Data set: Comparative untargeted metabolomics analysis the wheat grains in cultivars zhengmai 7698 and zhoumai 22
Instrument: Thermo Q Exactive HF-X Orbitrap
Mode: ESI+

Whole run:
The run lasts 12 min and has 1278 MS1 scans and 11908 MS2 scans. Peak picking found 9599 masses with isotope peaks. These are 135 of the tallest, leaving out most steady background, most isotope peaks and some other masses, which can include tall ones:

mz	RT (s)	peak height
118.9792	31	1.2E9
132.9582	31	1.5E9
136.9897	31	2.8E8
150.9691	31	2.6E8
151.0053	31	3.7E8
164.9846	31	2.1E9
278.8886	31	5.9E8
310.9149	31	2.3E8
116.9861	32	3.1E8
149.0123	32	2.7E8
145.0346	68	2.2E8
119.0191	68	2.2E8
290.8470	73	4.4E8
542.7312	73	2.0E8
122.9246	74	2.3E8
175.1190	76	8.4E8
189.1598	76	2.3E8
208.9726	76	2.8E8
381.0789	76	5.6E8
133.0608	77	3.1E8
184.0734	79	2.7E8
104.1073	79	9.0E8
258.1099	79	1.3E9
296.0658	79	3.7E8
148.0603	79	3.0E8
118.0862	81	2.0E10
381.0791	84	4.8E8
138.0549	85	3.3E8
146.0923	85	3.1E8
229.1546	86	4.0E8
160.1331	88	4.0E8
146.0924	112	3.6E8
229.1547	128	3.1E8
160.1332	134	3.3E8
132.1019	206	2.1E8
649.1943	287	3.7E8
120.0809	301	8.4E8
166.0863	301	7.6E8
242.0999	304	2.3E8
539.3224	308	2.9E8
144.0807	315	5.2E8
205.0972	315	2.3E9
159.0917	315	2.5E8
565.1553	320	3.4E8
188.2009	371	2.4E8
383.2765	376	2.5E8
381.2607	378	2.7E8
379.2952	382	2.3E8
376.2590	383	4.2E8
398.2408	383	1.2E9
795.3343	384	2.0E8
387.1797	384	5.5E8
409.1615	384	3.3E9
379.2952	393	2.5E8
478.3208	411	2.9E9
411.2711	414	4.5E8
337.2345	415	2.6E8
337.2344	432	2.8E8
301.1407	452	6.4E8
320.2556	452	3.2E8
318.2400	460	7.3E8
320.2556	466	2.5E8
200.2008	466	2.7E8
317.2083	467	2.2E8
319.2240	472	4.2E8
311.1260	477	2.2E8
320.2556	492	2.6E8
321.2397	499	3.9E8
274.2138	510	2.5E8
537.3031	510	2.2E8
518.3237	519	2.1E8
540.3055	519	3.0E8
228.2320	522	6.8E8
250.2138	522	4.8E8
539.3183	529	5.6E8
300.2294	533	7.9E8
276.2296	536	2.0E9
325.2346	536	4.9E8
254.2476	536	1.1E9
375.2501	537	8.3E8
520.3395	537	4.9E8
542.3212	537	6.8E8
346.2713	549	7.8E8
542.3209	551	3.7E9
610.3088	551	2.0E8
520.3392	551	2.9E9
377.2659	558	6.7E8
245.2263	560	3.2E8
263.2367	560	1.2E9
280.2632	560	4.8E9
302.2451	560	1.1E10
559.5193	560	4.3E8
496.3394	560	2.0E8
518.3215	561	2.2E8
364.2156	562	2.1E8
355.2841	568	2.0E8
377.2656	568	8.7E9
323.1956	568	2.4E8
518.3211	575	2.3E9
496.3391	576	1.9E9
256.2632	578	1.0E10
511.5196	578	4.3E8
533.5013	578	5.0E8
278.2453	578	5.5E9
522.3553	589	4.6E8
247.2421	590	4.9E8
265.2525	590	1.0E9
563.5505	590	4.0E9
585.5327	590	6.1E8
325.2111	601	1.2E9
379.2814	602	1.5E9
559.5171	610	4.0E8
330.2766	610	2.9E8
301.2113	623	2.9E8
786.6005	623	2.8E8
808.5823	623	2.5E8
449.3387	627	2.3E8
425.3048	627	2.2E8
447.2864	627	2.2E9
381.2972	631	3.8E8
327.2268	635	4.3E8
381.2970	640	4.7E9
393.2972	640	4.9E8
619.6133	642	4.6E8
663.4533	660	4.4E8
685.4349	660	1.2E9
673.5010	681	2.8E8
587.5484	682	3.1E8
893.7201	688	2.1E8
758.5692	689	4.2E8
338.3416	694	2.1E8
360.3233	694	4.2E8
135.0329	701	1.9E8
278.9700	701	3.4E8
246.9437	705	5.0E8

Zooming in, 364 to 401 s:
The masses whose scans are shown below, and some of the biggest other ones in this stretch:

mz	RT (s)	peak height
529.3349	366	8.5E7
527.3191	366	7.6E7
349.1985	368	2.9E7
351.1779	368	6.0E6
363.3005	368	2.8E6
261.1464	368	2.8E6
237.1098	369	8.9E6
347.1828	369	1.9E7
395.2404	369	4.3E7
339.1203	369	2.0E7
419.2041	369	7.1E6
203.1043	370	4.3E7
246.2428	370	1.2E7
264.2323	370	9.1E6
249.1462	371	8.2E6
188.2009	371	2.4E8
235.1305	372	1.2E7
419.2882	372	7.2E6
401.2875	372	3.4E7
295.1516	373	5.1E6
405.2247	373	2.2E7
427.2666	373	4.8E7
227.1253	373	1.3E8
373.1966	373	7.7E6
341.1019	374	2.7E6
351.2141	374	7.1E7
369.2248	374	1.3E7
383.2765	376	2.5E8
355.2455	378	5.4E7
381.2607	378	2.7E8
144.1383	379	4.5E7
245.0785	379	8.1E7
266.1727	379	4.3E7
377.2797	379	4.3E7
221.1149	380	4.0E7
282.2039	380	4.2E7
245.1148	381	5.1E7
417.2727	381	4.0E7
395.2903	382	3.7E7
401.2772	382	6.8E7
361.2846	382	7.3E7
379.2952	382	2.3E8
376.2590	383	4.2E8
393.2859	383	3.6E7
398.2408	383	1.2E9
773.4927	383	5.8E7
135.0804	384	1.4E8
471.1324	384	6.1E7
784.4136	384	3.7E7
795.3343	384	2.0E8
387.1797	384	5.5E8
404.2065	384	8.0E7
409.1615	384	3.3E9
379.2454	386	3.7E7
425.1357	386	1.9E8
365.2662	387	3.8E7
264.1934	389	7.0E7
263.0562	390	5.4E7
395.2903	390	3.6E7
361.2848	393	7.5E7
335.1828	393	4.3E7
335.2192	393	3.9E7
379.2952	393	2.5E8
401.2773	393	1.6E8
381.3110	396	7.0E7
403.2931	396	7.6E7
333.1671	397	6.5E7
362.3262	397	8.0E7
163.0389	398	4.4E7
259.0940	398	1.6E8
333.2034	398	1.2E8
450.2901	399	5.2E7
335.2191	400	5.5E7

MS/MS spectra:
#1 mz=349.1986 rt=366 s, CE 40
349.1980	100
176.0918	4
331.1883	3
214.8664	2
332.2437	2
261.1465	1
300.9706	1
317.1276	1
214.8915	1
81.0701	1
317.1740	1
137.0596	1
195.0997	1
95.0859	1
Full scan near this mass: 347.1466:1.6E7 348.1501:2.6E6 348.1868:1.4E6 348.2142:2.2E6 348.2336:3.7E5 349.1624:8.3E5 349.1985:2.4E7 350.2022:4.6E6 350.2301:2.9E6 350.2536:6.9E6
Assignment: Tentative composition C18H30NaO5+. This scan alone may not settle the call.

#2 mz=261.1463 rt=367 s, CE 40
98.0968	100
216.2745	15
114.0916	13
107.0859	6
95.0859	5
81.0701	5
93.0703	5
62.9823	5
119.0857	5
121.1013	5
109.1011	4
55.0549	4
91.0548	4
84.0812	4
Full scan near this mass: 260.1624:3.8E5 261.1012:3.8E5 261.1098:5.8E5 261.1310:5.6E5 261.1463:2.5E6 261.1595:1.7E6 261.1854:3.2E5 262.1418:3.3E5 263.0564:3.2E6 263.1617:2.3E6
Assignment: Comes out with scan 1, which has this ion among its fragments, so it may be a piece broken off in the ion source. Going by this scan only: Low-mass fragments fit 114.0916 C6H12NO+, 107.0859 C8H11+, 98.0968 C6H12N+, 95.0859 C7H11+, 93.0703 C7H9+, 81.0701 C6H9+. The spectrum may be mixed.

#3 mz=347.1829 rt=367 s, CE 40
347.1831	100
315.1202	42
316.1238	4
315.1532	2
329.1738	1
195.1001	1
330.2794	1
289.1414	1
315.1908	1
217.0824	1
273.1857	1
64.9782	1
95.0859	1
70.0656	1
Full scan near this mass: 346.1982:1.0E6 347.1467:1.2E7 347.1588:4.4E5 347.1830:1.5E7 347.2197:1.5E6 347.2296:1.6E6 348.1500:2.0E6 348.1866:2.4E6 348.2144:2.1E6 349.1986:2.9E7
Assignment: Tentative composition C18H28NaO5+. Another ion of the same compound would help confirm this. The spectrum may be mixed.

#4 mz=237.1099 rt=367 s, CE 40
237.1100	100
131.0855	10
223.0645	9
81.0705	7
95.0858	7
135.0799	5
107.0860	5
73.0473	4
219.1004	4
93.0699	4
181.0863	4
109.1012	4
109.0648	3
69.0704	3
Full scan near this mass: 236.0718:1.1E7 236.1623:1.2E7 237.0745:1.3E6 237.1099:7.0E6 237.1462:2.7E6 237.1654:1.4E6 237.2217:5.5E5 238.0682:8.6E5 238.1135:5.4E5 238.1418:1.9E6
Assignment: Ion C11H18NaO4+, likely [M+Na]+ of C11H18O4; structure open. (p = 0.87).
Peak formulas, by exact mass:
  237.1100 = C11H18NaO4+ precursor
  219.1004 = C11H16NaO3+ (loss of H2O)
  181.0863 = C10H13O3+
  135.0799 = C9H11O+
  131.0855 = C10H11+
  109.1012 = C8H13+ (loss of C3H5NaO4)
  109.0648 = C7H9O+ (loss of C4H9NaO3)
  107.0860 = C8H11+ (loss of C3H7NaO4)
  95.0858 = C7H11+ (loss of C4H7NaO4)
  93.0699 = C7H9+ (loss of C4H9NaO4)
  81.0705 = C6H9+ (loss of C5H9NaO4)
  69.0704 = C5H9+ (loss of C6H9NaO4)

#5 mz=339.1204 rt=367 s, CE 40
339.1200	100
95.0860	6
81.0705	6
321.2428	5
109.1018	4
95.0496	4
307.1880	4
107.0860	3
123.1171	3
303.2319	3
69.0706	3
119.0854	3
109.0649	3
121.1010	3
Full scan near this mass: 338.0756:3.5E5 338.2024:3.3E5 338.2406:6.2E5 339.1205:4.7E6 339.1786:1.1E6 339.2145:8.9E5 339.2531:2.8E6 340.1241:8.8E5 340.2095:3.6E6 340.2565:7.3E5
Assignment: Ion C18H20NaO5+, likely [M+Na]+ of C18H20O5; structure open. (p = 0.81) The spectrum may be mixed.
Peak formulas, by exact mass:
  339.1200 = C18H20NaO5+ precursor
  123.1171 = C9H15+
  121.1010 = C9H13+
  119.0854 = C9H11+
  109.1018 = C8H13+
  109.0649 = C7H9O+
  107.0860 = C8H11+
  95.0860 = C7H11+
  95.0496 = C6H7O+
  81.0705 = C6H9+
  69.0706 = C5H9+

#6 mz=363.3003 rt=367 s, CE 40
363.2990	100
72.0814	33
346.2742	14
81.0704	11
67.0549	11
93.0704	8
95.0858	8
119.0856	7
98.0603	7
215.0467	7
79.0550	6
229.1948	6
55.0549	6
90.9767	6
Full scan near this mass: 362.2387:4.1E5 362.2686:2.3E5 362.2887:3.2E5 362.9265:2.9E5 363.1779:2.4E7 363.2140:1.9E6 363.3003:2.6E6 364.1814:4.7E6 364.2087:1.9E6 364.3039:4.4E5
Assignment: Tentative composition C22H39N2O2+. (p = 0.76) The spectrum may be mixed.
Peak formulas, by exact mass:
  363.2990 = C22H39N2O2+ precursor
  346.2742 = C22H36NO2+ (loss of NH3)
  229.1948 = C17H25+ (loss of C5H14N2O2)
  119.0856 = C9H11+
  98.0603 = C5H8NO+
  95.0858 = C7H11+
  93.0704 = C7H9+
  81.0704 = C6H9+
  79.0550 = C6H7+
  72.0814 = C4H10N+
  67.0549 = C5H7+
  55.0549 = C4H7+

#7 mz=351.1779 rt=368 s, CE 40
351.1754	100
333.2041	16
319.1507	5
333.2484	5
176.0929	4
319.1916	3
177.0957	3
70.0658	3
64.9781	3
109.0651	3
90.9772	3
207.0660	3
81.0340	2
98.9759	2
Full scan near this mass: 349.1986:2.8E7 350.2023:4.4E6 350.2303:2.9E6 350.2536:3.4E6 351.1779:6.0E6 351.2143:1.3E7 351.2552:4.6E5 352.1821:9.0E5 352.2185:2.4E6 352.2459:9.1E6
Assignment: Low-mass fragments fit 109.0651 C7H9O+, 81.0340 C5H5O+, 70.0658 C4H8N+. Commonly read as 70.0658 (proline immonium), though other structures fit. The spectrum may be mixed.

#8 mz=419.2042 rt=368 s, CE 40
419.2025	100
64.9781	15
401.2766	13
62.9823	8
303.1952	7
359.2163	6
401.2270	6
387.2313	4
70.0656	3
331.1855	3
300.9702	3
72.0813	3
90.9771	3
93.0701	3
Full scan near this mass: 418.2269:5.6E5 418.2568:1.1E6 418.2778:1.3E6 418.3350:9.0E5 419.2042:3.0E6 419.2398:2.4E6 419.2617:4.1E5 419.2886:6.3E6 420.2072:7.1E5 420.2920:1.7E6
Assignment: Low-mass fragments fit 93.0701 C7H9+, 72.0813 C4H10N+, 70.0656 C4H8N+. Commonly read as 70.0656 (proline immonium), though other structures fit. The spectrum may be mixed.

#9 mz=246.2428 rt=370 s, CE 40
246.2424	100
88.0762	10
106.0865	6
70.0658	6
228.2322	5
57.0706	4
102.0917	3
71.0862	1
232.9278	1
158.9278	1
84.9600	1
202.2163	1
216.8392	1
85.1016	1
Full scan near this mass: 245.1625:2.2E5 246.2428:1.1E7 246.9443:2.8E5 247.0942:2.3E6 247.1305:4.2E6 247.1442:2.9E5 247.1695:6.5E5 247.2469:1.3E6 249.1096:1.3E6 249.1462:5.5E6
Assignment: The ion is C14H32NO2+. (p = 1.00).
Peak formulas, by exact mass:
  246.2424 = C14H32NO2+ precursor
  228.2322 = C14H30NO+ (loss of H2O)
  202.2163 = C12H28NO+ (loss of C2H4O)
  85.1016 = C6H13+ (loss of C8H19NO2)
  71.0862 = C5H11+ (loss of C9H21NO2)
  57.0706 = C4H9+ (loss of C10H23NO2)

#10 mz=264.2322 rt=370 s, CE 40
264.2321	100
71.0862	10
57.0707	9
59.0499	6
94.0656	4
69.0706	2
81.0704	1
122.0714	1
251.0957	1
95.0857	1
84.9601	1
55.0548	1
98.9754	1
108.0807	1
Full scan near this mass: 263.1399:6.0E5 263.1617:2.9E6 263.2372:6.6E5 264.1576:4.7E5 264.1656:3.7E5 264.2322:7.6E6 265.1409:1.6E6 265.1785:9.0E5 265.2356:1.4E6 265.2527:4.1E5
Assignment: The ion is C17H30NO+. (p = 0.95).
Peak formulas, by exact mass:
  264.2321 = C17H30NO+ precursor
  108.0807 = C7H10N+ (loss of C10H20O)
  95.0857 = C7H11+ (loss of C10H19NO)
  94.0656 = C6H8N+ (loss of C11H22O)
  81.0704 = C6H9+ (loss of C11H21NO)
  71.0862 = C5H11+ (loss of C12H19NO)
  69.0706 = C5H9+ (loss of C12H21NO)
  59.0499 = C3H7O+
  57.0707 = C4H9+
  55.0548 = C4H7+

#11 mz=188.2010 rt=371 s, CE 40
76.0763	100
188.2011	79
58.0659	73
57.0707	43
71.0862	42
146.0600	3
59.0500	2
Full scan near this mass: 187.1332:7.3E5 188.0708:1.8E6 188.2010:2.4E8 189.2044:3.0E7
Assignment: Ion C11H26NO+, likely [M+H]+ of C11H25NO; structure open. (p = 1.00). Class: Organonitrogen compounds.
Peak formulas, by exact mass:
  188.2011 = C11H26NO+ precursor
  76.0763 = C3H10NO+ (loss of C8H16)
  71.0862 = C5H11+ (loss of C6H15NO)
  58.0659 = C3H8N+ (loss of C8H18O)
  57.0707 = C4H9+ (loss of C7H17NO)

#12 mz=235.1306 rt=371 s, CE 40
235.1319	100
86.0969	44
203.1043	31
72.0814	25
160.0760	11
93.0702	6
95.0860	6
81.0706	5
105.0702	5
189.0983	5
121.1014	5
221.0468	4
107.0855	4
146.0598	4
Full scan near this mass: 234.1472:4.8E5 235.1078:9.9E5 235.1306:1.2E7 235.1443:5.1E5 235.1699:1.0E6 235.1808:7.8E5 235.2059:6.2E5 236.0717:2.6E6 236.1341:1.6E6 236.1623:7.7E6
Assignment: Losses from the precursor: CH4O to 203.1043. Low-mass fragments fit 121.1014 C9H13+, 107.0855 C8H11+, 95.0860 C7H11+, 93.0702 C7H9+, 86.0969 C5H12N+, 81.0706 C6H9+, 72.0814 C4H10N+. Commonly read as 86.0969 (leucine or isoleucine immonium), though other structures fit.

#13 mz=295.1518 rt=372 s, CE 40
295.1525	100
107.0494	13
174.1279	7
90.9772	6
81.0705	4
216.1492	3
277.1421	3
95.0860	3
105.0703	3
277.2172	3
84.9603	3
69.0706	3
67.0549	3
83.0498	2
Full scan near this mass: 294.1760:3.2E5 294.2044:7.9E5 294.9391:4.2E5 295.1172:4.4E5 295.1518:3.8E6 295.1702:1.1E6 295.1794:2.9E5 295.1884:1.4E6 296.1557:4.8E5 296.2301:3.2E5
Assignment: Ion C14H24NaO5+, likely [M+Na]+ of C14H24O5; structure open. (p = 0.90) The spectrum may be mixed.
Peak formulas, by exact mass:
  295.1525 = C14H24NaO5+ precursor
  277.1421 = C14H22NaO4+ (loss of H2O)
  107.0494 = C7H7O+
  105.0703 = C8H9+
  95.0860 = C7H11+
  83.0498 = C5H7O+
  81.0705 = C6H9+
  69.0706 = C5H9+
  67.0549 = C5H7+

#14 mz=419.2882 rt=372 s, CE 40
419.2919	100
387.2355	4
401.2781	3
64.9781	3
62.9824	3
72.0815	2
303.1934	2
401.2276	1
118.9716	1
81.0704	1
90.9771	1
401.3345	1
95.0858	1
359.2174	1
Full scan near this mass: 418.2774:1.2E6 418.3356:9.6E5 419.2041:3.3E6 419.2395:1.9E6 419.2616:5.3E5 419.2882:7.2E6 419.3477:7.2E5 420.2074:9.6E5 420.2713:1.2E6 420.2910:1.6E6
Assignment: Losses from the precursor: H2O to 401.2781. Low-mass fragments fit 95.0858 C7H11+, 81.0704 C6H9+, 72.0815 C4H10N+. The spectrum may be mixed.

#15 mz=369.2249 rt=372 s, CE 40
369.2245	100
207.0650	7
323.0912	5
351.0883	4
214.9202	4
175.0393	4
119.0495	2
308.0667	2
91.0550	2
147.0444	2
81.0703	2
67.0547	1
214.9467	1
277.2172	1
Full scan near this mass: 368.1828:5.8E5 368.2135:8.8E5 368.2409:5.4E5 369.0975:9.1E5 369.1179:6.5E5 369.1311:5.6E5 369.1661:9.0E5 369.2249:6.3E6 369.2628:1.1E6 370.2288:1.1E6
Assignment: Tentative composition C18H34NaO6+. Another ion of the same compound would help confirm this.

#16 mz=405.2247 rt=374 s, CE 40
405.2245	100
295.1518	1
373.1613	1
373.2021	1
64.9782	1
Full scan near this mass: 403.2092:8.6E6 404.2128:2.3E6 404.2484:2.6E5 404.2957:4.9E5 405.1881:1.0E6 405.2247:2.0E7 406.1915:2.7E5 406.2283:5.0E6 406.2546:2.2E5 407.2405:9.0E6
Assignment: Tentative composition C21H34NaO6+. This scan alone may not settle the call.

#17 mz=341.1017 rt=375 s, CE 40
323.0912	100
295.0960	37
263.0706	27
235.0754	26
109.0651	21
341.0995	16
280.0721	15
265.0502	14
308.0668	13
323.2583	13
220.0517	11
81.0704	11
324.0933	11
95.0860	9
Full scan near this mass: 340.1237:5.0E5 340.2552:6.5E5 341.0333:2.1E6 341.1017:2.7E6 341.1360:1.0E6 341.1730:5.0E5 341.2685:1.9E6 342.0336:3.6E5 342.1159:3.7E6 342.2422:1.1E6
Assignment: Ion C19H17O6+, likely [M+H]+ of C19H16O6; structure open. (p = 0.96).
Peak formulas, by exact mass:
  341.0995 = C19H17O6+ precursor
  323.0912 = C19H15O5+ (loss of H2O)
  265.0502 = C16H9O4+ (loss of C3H8O2)
  263.0706 = C17H11O3+ (loss of C2H6O3)
  235.0754 = C16H11O2+ (loss of C3H6O4)
  220.0517 = C15H8O2+•
  109.0651 = C7H9O+
  95.0860 = C7H11+
  81.0704 = C6H9+

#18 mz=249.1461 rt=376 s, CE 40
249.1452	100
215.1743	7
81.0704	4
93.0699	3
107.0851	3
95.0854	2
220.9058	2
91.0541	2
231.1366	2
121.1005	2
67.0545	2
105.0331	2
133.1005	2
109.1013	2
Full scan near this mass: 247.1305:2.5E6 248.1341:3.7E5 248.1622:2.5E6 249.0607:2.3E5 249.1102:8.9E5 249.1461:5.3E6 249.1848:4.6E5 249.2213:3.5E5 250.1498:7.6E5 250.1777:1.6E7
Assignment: Losses from the precursor: H2O to 231.1366. Low-mass fragments fit 109.1013 C8H13+, 95.0854 C7H11+, 93.0699 C7H9+, 81.0704 C6H9+, 67.0545 C5H7+.

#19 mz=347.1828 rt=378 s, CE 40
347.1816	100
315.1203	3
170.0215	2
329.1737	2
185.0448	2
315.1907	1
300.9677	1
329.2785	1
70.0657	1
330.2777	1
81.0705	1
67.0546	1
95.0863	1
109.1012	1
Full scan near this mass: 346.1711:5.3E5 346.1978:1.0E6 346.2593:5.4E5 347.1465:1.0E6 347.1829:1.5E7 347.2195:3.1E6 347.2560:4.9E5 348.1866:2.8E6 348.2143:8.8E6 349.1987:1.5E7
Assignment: Losses from the precursor: H2O to 329.1737. Low-mass fragments fit 109.1012 C8H13+, 95.0863 C7H11+, 81.0705 C6H9+, 70.0657 C4H8N+, 67.0546 C5H7+. Commonly read as 70.0657 (proline immonium), though other structures fit.

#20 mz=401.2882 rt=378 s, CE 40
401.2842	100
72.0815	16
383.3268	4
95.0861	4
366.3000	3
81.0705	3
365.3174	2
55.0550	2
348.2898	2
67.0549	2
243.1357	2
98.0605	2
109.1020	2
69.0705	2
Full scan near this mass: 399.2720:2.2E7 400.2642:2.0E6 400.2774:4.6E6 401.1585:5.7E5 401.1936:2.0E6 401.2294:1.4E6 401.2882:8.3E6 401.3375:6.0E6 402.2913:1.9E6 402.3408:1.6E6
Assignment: Low-mass fragments fit 109.1020 C8H13+, 98.0605 C5H8NO+, 95.0861 C7H11+, 81.0705 C6H9+, 72.0815 C4H10N+, 69.0705 C5H9+, 67.0549 C5H7+. The spectrum may be mixed.

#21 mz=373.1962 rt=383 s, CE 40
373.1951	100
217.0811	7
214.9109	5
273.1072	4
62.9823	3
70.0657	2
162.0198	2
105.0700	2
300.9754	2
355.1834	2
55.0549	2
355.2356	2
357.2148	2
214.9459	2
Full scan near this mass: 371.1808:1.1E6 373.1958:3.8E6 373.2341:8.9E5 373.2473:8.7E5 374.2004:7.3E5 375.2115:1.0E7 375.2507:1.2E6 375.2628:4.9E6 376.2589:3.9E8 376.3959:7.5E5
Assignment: Low-mass fragments fit 105.0700 C8H9+, 70.0657 C4H8N+, 55.0549 C4H7+. Commonly read as 70.0657 (proline immonium), though other structures fit.

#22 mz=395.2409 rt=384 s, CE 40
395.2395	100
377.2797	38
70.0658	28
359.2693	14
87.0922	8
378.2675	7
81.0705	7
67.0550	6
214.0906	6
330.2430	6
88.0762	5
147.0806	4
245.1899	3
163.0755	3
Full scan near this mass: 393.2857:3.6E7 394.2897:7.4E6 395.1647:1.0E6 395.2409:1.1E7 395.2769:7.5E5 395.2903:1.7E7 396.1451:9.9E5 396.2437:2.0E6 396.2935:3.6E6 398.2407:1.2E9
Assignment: Low-mass fragments fit 88.0762 C4H10NO+, 87.0922 C4H11N2+, 81.0705 C6H9+, 70.0658 C4H8N+, 67.0550 C5H7+. Commonly read as 70.0658 (proline immonium), though other structures fit. The spectrum may be mixed.

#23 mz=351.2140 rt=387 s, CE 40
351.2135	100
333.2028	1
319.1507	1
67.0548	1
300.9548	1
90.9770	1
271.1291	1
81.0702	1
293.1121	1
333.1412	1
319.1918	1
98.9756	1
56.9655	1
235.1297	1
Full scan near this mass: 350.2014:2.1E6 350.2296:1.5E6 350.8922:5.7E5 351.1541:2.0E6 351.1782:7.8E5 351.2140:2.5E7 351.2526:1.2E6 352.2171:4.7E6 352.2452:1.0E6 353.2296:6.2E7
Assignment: Tentative composition C18H32NaO5+. This scan alone may not settle the call.

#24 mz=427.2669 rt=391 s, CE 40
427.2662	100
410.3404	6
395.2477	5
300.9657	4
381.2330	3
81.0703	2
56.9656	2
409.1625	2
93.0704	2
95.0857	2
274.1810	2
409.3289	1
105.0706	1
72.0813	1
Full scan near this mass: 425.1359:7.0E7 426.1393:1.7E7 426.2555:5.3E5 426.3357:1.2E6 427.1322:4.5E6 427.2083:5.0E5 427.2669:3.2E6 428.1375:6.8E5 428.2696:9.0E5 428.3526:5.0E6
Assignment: Tentative composition C21H40NaO7+. This scan alone may not settle the call. The spectrum may be mixed.

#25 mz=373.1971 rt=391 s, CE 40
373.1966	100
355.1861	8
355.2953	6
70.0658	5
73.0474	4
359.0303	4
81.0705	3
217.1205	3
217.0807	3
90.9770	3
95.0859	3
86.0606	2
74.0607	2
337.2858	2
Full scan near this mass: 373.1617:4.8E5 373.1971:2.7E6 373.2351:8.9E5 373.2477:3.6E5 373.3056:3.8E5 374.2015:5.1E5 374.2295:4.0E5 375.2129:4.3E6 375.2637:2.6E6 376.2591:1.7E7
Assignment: Low-mass fragments fit 95.0859 C7H11+, 86.0606 C4H8NO+, 81.0705 C6H9+, 74.0607 C3H8NO+, 70.0658 C4H8N+. Commonly read as 70.0658 (proline immonium), though other structures fit.

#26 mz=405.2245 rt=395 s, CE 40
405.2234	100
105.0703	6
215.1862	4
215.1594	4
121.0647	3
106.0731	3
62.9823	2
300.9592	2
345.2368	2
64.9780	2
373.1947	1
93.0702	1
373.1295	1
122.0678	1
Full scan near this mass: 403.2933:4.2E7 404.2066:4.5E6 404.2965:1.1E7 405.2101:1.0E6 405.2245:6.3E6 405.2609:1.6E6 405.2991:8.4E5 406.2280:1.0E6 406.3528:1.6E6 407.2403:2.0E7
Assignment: Low-mass fragments fit 121.0647 C8H9O+, 105.0703 C8H9+, 93.0702 C7H9+.

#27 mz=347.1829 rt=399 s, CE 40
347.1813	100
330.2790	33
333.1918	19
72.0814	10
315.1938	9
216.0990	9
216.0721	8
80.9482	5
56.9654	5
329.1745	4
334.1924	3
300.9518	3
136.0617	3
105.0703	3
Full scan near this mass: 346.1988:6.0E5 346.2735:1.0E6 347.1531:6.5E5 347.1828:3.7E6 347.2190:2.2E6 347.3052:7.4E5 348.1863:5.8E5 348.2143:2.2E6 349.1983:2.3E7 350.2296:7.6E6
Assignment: Losses from the precursor: H2O to 329.1745. Low-mass fragments fit 105.0703 C8H9+, 72.0814 C4H10N+.

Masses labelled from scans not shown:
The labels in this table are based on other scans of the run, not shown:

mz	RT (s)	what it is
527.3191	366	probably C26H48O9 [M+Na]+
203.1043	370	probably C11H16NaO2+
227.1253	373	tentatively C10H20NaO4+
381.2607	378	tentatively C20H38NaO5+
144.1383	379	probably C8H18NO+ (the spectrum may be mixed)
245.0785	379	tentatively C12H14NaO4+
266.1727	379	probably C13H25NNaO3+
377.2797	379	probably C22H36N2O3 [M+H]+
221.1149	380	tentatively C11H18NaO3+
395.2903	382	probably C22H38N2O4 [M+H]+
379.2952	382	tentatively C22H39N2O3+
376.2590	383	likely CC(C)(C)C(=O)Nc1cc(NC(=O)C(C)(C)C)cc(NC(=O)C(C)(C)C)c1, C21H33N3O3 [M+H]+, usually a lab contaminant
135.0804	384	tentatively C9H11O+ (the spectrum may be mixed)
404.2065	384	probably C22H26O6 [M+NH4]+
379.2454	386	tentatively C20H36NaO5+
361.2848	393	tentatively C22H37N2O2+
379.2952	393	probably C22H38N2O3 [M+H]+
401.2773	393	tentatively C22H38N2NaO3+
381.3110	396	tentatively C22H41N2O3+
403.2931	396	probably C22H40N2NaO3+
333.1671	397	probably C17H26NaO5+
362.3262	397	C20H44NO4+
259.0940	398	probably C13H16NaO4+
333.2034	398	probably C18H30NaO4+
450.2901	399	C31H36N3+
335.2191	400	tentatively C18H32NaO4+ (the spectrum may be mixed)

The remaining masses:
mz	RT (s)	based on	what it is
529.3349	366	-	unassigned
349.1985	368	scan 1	tentatively C18H30NaO5+
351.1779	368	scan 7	unassigned
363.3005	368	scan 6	tentatively C22H39N2O2+ (the spectrum may be mixed)
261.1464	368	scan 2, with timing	probably an in-source fragment of the molecule that gives 349.1985 (tentatively C18H30NaO5+)
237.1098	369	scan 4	probably C11H18O4 [M+Na]+
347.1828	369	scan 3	tentatively C18H28NaO5+ (the spectrum may be mixed)
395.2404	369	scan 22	unassigned
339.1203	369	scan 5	probably C18H20O5 [M+Na]+ (the spectrum may be mixed)
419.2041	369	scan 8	unassigned
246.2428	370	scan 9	C14H32NO2+
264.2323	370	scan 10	C17H30NO+
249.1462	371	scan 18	unassigned
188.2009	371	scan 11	probably C11H25NO [M+H]+
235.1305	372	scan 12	unassigned
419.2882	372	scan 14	unassigned
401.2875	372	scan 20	unassigned
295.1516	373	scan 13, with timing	C14H24NaO5+, probably an in-source fragment of the molecule that gives 405.2247 (tentatively C21H34NaO6+)
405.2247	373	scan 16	tentatively C21H34NaO6+
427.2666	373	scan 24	tentatively C21H40NaO7+ (the spectrum may be mixed)
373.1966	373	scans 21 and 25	unassigned
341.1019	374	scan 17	probably C19H16O6 [M+H]+
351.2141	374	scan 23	tentatively C18H32NaO5+
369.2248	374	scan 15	tentatively C18H34NaO6+
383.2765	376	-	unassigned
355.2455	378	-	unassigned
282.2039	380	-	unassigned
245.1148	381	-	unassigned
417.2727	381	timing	probably [M+Na]+ of the molecule that gives 395.2903 (C22H38N2O4)
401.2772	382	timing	probably [M+Na]+ of the molecule that gives 379.2952 (tentatively C22H38N2O3)
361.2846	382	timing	probably [M+H-H2O]+ of the molecule that gives 379.2952 (tentatively C22H38N2O3)
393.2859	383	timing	probably [M+NH4]+ of the molecule that gives 376.2590 (C21H33N3O3), usually a lab contaminant
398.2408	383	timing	probably [M+Na]+ of the molecule that gives 376.2590 (C21H33N3O3), usually a lab contaminant
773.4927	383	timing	probably [2M+Na]+ of the molecule that gives 376.2590 (C21H33N3O3), usually a lab contaminant
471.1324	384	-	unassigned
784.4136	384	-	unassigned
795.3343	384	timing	probably [2M+Na]+ of the molecule that gives 404.2065 (C22H26O6)
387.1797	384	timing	probably [M+H]+ of the molecule that gives 404.2065 (C22H26O6)
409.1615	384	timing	probably [M+Na]+ of the molecule that gives 404.2065 (C22H26O6)
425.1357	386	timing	probably [M+K]+ of the molecule that gives 404.2065 (C22H26O6)
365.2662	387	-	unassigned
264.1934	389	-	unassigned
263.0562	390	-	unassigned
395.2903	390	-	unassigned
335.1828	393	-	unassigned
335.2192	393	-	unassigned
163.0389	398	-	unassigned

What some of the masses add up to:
- At 382 s, 2 masses probably come from one molecule, C22H38N2O4: 395.2903 [M+H]+ and 417.2727 [M+Na]+.
- At 382 s, 3 masses probably come from one molecule, C22H38N2O3: 379.2952 [M+H]+, 401.2772 [M+Na]+ and 361.2846 [M+H-H2O]+.
- At 383 s, 4 masses probably come from one molecule, likely CC(C)(C)C(=O)Nc1cc(NC(=O)C(C)(C)C)cc(NC(=O)C(C)(C)C)c1 (C21H33N3O3), usually a lab contaminant: 376.2590 [M+H]+, 398.2408 [M+Na]+, 393.2859 [M+NH4]+ and 773.4927 [2M+Na]+.
- At 384 s, 5 masses probably come from one molecule, C22H26O6: 404.2065 [M+NH4]+, 387.1797 [M+H]+, 409.1615 [M+Na]+, 425.1357 [M+K]+ and 795.3343 [2M+Na]+.